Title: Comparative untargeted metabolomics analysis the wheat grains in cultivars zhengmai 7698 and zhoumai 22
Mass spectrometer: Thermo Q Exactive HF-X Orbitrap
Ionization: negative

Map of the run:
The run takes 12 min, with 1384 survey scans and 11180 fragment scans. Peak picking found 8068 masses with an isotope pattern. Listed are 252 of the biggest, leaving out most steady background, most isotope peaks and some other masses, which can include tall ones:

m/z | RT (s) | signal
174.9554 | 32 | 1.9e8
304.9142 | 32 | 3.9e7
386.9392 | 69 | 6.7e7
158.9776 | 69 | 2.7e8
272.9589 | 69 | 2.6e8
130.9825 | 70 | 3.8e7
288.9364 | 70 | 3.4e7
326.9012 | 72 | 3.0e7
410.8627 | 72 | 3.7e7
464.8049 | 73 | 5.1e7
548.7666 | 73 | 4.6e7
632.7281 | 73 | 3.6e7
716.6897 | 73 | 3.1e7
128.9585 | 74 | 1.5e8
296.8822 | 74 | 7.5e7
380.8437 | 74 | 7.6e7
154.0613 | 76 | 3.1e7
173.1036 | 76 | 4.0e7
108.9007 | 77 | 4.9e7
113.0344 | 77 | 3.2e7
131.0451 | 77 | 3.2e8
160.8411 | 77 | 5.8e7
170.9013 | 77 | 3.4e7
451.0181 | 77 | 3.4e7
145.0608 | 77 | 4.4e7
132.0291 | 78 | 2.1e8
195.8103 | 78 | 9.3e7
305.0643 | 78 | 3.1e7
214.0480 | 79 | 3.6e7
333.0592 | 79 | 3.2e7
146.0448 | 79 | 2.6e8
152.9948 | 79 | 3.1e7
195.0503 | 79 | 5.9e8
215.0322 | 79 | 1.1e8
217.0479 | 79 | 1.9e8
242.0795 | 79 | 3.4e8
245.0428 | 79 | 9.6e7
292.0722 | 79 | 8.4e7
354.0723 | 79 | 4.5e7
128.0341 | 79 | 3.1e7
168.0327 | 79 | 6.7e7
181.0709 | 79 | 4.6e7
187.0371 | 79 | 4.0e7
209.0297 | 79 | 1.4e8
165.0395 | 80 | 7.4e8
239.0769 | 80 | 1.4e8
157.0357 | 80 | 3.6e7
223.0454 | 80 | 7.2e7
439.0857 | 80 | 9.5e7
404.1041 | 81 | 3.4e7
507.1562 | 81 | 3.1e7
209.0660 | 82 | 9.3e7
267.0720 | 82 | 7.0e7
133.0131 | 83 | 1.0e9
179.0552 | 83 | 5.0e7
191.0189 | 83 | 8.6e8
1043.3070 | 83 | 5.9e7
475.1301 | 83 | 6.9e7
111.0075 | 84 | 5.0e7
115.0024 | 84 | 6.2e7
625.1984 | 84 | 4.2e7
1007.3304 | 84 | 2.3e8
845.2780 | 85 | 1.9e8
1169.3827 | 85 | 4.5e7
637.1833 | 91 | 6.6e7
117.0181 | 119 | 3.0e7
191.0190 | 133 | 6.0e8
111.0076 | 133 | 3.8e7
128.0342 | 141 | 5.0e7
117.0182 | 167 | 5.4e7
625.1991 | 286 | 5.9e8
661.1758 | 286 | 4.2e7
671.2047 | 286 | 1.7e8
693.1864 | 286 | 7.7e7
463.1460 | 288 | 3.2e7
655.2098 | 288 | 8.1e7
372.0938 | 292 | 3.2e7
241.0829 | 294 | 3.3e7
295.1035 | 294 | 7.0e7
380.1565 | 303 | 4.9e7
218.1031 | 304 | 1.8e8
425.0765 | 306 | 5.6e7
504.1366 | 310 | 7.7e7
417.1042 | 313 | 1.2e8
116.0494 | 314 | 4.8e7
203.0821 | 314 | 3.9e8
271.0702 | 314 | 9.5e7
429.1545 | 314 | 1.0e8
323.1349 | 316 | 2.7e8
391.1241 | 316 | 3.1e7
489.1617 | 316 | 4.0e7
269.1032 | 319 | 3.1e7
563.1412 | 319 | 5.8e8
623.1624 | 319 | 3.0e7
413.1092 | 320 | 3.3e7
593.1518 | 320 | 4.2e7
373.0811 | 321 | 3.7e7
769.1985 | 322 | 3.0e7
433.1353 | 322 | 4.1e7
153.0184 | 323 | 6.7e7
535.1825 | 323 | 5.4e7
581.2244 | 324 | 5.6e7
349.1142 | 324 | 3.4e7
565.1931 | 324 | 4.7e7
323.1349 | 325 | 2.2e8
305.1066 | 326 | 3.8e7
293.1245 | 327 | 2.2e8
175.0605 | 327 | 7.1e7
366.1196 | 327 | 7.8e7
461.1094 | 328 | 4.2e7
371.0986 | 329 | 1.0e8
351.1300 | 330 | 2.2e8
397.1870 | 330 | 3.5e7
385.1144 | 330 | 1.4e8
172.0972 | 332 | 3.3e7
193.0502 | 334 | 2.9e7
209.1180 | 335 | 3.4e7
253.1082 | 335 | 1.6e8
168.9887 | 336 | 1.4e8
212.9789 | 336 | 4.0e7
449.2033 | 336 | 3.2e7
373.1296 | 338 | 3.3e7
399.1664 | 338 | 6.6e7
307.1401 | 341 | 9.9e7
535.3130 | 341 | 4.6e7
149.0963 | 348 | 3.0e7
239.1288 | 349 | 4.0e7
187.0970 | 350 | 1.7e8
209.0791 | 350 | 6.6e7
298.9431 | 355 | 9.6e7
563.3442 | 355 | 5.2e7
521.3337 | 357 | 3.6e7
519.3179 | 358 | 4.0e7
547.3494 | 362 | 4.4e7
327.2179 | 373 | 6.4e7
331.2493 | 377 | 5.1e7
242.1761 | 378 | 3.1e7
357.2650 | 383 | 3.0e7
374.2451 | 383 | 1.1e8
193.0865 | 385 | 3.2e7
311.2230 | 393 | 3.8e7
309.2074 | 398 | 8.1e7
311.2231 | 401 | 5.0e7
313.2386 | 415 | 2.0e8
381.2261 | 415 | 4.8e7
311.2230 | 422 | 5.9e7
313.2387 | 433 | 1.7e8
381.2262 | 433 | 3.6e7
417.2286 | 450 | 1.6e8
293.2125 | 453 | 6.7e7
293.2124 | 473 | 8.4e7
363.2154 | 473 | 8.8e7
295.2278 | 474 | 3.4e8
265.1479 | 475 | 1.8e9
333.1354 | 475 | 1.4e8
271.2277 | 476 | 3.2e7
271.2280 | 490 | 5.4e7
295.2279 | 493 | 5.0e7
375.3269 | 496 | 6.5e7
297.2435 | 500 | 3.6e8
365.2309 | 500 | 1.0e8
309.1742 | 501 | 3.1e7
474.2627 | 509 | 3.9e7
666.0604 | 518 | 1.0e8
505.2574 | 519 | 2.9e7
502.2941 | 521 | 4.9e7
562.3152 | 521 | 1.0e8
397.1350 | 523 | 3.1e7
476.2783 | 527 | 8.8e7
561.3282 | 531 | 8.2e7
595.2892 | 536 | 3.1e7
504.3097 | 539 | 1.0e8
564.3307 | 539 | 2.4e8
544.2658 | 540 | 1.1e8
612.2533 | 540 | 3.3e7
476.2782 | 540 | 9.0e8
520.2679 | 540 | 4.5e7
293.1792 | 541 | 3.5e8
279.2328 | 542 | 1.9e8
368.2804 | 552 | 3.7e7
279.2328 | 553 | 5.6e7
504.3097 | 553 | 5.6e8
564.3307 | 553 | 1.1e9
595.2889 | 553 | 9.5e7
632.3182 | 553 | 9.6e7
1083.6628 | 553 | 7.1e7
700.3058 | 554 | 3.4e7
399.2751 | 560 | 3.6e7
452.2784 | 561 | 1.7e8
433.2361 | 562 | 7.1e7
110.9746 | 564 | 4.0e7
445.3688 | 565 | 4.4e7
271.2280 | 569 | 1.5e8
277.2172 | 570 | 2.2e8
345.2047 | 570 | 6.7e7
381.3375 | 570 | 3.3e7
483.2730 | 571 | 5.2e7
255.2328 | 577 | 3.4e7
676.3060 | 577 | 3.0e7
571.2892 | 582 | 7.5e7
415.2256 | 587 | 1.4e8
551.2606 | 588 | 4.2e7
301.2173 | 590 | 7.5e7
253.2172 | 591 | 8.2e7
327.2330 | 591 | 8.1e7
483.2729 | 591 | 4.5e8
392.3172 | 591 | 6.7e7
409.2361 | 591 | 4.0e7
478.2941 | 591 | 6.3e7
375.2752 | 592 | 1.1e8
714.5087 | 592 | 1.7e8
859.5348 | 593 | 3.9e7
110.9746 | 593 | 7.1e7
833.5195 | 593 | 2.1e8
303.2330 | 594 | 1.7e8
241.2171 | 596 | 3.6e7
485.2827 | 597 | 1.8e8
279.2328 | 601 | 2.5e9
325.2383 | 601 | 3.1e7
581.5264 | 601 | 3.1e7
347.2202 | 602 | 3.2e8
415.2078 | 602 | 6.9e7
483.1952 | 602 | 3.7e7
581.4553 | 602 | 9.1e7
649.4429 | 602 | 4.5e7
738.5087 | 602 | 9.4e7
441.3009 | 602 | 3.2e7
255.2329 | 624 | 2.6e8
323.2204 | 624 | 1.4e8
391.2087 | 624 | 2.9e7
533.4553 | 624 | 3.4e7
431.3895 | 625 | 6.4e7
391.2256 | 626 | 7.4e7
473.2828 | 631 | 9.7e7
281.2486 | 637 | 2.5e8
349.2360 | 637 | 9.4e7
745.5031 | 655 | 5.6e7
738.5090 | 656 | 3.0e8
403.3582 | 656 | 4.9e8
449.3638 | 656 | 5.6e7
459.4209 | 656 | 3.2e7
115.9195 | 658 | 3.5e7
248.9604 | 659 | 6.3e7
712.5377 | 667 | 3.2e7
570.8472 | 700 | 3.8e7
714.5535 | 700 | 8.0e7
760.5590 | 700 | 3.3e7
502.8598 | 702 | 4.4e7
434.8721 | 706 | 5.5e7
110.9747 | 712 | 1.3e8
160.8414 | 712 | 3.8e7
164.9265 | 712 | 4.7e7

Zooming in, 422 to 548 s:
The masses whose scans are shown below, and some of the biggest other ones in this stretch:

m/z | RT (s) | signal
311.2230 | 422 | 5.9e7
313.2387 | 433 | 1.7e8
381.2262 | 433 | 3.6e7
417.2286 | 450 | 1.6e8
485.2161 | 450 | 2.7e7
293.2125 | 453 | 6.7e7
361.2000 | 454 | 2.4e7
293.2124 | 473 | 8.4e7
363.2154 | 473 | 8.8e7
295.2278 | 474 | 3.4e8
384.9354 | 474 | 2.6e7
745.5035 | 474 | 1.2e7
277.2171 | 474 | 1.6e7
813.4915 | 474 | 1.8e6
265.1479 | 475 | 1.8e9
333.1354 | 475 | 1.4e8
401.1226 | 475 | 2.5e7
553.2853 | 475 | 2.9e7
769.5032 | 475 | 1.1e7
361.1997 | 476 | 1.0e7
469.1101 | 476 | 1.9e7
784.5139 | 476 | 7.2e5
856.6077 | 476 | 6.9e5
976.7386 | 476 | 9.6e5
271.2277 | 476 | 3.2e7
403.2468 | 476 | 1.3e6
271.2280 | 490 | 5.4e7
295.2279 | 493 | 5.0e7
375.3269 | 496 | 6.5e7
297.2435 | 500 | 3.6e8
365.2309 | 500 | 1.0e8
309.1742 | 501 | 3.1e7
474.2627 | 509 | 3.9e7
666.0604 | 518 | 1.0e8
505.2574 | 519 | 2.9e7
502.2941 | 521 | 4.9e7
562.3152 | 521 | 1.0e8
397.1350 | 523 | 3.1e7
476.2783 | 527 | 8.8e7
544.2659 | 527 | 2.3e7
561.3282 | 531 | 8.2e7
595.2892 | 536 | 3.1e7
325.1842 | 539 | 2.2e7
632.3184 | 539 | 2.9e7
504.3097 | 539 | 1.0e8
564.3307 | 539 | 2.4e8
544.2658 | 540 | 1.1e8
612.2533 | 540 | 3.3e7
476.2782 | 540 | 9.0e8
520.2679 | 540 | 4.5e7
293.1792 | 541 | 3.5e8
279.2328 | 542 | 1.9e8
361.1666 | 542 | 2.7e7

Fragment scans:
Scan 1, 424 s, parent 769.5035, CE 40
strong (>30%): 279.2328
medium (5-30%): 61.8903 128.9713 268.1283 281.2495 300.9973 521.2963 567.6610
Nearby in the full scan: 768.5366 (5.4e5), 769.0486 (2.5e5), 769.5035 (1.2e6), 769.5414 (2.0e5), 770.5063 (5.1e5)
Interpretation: The ion is C42H74O10P-.

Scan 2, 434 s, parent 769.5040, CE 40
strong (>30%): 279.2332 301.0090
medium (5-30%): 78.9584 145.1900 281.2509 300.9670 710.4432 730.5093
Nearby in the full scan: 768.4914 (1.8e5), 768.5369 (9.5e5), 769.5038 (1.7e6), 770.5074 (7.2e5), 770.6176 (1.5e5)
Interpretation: Best ion formula, uncertain: C42H74O10P-.

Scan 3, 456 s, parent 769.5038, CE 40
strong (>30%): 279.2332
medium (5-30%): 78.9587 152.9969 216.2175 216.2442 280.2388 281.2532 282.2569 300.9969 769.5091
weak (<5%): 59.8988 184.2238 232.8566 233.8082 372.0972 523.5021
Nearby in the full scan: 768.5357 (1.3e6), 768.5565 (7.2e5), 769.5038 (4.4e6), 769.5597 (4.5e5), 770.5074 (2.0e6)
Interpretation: The ion is C42H74O10P-. This scan alone may not settle the call.

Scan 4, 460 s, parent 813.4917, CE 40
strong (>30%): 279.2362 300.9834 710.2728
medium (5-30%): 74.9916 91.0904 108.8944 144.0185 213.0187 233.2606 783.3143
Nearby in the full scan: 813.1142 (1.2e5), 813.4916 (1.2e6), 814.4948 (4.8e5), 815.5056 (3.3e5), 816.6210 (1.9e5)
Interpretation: Best ion formula, uncertain: C43H74O12P-. This ion alone may not settle the call. Much of the strong signal is not assigned to this ion.

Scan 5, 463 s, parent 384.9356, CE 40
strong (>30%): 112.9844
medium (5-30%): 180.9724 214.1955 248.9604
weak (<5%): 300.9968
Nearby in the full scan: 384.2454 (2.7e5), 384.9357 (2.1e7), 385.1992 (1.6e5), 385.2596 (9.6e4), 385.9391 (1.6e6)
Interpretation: Probably not a sample metabolite as such: salt cluster ion, C6O6F9Na2-.

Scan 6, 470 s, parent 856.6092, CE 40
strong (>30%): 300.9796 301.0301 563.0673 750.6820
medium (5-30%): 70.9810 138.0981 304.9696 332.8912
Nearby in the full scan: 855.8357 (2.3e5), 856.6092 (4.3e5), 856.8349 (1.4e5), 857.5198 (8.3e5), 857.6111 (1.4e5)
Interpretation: Best ion formula, uncertain: C47H87NO10P-. This scan alone may not settle the call.

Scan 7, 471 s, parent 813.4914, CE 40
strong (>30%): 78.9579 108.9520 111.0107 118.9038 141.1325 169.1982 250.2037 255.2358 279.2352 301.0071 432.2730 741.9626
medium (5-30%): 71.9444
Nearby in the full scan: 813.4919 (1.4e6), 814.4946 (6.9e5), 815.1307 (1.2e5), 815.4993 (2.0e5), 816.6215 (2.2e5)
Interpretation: Best ion formula, uncertain: C43H74O12P-. This ion alone may not settle the call. Much of the strong signal is not assigned to this ion.

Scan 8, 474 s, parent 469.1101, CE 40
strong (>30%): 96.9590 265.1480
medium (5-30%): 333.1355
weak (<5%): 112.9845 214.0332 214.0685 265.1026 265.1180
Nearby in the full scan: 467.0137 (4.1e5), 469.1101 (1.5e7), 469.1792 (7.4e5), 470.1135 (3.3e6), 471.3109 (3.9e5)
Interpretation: Tentative formulas, best first: C20H25N2O7S2-, score 0.09.

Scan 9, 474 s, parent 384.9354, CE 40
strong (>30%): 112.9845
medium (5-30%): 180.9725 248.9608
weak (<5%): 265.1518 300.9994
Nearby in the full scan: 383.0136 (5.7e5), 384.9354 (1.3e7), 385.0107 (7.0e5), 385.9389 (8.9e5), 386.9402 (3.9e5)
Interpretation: Probably not a sample metabolite as such: salt cluster ion, C6O6F9Na2-.

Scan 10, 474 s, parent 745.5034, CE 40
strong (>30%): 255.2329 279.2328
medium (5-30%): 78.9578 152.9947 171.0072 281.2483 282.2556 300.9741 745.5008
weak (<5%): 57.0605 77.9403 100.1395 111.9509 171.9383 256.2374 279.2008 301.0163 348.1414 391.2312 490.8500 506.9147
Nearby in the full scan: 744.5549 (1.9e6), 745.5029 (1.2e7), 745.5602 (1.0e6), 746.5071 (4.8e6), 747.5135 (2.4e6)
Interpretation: [M-H]- of PG 16:0_18:2, C40H75O10P (rule-based lipid annotation). Double-bond positions are not determined.
Fragment ions: 745.5008 C40H74O10P- (precursor); 152.9947 C3H6O5P-; 78.9578 O3P-

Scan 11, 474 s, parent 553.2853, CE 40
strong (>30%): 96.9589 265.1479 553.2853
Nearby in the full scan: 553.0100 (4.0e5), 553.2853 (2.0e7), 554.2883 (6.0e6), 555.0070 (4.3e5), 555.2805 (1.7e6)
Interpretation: Tentative formulas, best first: C30H41N4O4S-, score 0.24.

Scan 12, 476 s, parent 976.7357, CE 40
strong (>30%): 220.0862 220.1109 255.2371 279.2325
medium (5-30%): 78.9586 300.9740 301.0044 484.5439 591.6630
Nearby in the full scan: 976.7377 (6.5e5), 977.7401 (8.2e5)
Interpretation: Ion C57H103NO9P-, likely [M-H]- of C57H104NO9P; structure open. This scan alone may not settle the call.
Candidates for C57H104NO9P [M-H]-, with the chance of each: CCCCCC=CCC=CCCCCCCCC(=O)NCCOP(=O)(O)OCC(COC(=O)CCCCCCCCCCCCCCC)OC(=O)CCCCCCCC=CCC=CCCCCC, p=0.19; CCCCCC=CCC=CCCCCCCCC(=O)NCCOP(=O)(O)OCC(COC(=O)CCCCCCCC=CCC=CCCCCC)OC(=O)CCCCCCCCCCCCCCC, p=0.14; CCCCCC=CCC=CCCCCCCCC(=O)OCC(COP(=O)(O)OCCNC(=O)CCCCCCCCCCCCCCC)OC(=O)CCCCCCCC=CCC=CCCCCC, p=0.05; none of these, p=0.62
Fragment ions: 300.9740 C10H6O9P-; 220.1109 C16H14N-; 78.9586 O3P-

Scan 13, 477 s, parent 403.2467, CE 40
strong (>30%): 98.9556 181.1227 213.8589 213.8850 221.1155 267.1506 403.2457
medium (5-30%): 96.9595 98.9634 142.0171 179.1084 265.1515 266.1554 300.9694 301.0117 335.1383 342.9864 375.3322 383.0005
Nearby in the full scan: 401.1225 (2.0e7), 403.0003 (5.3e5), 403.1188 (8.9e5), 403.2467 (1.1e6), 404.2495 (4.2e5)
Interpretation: The ion is C22H36NaO5-. This ion alone may not settle the call. Much of the strong signal is not assigned to this ion. The spectrum may be mixed.

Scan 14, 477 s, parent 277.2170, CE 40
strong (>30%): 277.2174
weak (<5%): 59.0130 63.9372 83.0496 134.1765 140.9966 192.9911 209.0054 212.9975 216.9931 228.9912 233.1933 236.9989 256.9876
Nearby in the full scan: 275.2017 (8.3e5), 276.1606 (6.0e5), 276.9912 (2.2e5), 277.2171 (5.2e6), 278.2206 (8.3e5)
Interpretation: Not annotated.

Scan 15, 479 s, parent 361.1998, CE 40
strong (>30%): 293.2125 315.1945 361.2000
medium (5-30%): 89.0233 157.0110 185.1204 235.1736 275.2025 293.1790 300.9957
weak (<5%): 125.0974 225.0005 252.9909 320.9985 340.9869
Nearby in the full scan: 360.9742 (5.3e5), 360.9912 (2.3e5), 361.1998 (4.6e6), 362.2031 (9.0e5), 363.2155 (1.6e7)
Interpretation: The ion is C19H30NaO5-. This ion alone may not settle the call.

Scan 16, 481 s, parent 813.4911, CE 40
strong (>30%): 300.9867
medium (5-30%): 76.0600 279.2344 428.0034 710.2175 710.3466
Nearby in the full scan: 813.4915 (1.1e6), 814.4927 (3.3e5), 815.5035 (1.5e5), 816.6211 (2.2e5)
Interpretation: Best ion formula, uncertain: C43H74O12P-. This ion alone may not settle the call.

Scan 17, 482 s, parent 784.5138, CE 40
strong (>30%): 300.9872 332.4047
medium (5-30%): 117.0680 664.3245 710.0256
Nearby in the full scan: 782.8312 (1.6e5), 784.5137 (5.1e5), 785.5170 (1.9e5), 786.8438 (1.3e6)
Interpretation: Best ion formula, uncertain: C42H75NO10P-. This scan alone may not settle the call.

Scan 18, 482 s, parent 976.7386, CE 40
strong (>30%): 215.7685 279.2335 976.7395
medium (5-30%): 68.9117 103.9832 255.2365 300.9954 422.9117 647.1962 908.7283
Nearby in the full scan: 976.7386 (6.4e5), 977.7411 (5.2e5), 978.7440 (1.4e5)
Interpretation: Best ion formula, uncertain: C57H103NO9P-. This scan alone may not settle the call. Much of the strong signal is not assigned to this ion.

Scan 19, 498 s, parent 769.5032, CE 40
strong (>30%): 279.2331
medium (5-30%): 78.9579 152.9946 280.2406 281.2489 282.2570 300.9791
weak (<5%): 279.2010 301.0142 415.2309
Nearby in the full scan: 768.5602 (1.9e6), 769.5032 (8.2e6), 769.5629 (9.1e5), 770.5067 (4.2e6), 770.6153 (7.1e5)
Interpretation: phosphatidylglycerol (or its isomer BMP); PG 18:2_18:2; C42H75O10P; [M-H]-.
Fragment ions: 152.9946 C3H6O5P-; 78.9579 O3P-

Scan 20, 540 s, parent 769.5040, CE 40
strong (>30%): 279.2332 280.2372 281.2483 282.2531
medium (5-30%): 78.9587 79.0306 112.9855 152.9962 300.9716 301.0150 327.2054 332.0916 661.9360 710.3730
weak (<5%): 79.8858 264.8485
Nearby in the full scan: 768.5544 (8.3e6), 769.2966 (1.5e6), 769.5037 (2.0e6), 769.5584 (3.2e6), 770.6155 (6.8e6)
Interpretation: The ion is C42H74O10P-. This scan alone may not settle the call. The spectrum may be mixed.

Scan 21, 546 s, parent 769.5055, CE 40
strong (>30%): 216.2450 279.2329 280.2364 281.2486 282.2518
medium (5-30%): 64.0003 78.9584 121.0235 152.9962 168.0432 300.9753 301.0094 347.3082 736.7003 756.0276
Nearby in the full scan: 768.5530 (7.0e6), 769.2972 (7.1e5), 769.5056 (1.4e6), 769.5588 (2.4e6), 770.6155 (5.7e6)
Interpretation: The ion is C42H74O10P-. This scan alone may not settle the call. The spectrum may be mixed.

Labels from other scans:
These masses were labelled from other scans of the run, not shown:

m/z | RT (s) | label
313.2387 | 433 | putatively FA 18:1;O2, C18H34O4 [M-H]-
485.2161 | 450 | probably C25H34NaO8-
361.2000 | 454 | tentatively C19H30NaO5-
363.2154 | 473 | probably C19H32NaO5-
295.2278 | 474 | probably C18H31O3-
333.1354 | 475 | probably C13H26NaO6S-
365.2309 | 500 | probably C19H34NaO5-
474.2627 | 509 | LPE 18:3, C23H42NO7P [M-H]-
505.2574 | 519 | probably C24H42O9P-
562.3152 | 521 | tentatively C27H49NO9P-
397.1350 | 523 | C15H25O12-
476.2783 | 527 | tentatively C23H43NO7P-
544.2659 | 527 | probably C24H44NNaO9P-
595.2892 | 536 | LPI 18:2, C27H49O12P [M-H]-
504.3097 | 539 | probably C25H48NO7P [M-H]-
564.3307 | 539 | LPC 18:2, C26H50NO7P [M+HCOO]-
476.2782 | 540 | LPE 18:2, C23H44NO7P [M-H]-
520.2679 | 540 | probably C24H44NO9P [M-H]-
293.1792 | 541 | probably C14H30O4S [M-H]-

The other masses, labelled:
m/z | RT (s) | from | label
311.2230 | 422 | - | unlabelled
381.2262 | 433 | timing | probably [M-H+HCOONa]- of the molecule that gives 313.2387 (putatively FA 18:1;O2)
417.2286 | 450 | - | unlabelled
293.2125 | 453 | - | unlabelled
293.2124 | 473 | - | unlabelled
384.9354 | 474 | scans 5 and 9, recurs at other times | probably a salt cluster ion (perhaps background, or a peak's tail)
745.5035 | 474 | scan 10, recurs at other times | PG 16:0_18:2 or its isomer BMP, C40H75O10P [M-H]- (perhaps background, or a peak's tail)
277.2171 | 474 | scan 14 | unlabelled
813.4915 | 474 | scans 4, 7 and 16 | tentatively C43H74O12P- (the spectrum may be mixed)
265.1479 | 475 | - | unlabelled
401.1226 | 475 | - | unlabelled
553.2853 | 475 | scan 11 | unlabelled
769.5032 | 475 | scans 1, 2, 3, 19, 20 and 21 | PG 18:2_18:2 or its isomer BMP, C42H75O10P [M-H]-
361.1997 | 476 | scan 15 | probably C19H30NaO5-
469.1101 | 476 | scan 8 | unlabelled
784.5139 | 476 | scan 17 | tentatively C42H75NO10P-
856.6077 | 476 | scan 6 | tentatively C47H87NO10P-
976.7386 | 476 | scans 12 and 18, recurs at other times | probably C57H104NO9P [M-H]- (perhaps background, or a peak's tail)
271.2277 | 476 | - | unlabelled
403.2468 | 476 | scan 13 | probably C22H36NaO5- (the spectrum may be mixed)
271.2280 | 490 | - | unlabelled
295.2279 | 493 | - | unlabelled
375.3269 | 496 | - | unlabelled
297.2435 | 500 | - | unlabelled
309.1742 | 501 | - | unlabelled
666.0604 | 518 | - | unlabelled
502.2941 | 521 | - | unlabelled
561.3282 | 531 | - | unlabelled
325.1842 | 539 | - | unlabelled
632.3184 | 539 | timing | probably [M+HCOO+HCOONa]- of the molecule that gives 564.3307 (LPC 18:2)
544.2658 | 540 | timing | probably [M-H+HCOONa]- of the molecule that gives 476.2782 (LPE 18:2)
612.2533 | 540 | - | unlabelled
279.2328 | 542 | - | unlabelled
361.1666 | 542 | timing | probably [M-H+HCOONa]- of the molecule that gives 293.1792 (C14H30O4S)

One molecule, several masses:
- At 433 s, 2 masses probably come from one molecule, putatively FA 18:1;O2 (C18H34O4): 313.2387 [M-H]- and 381.2262 [M-H+HCOONa]-.
- At 539 s, 2 masses probably come from one molecule, LPC 18:2 (C26H50NO7P): 564.3307 [M+HCOO]- and 632.3184 [M+HCOO+HCOONa]-.
- At 540 s, 2 masses probably come from one molecule, LPE 18:2 (C23H44NO7P): 476.2782 [M-H]- and 544.2658 [M-H+HCOONa]-.
- At 541 s, 2 masses probably come from one molecule, C14H30O4S: 293.1792 [M-H]- and 361.1666 [M-H+HCOONa]-.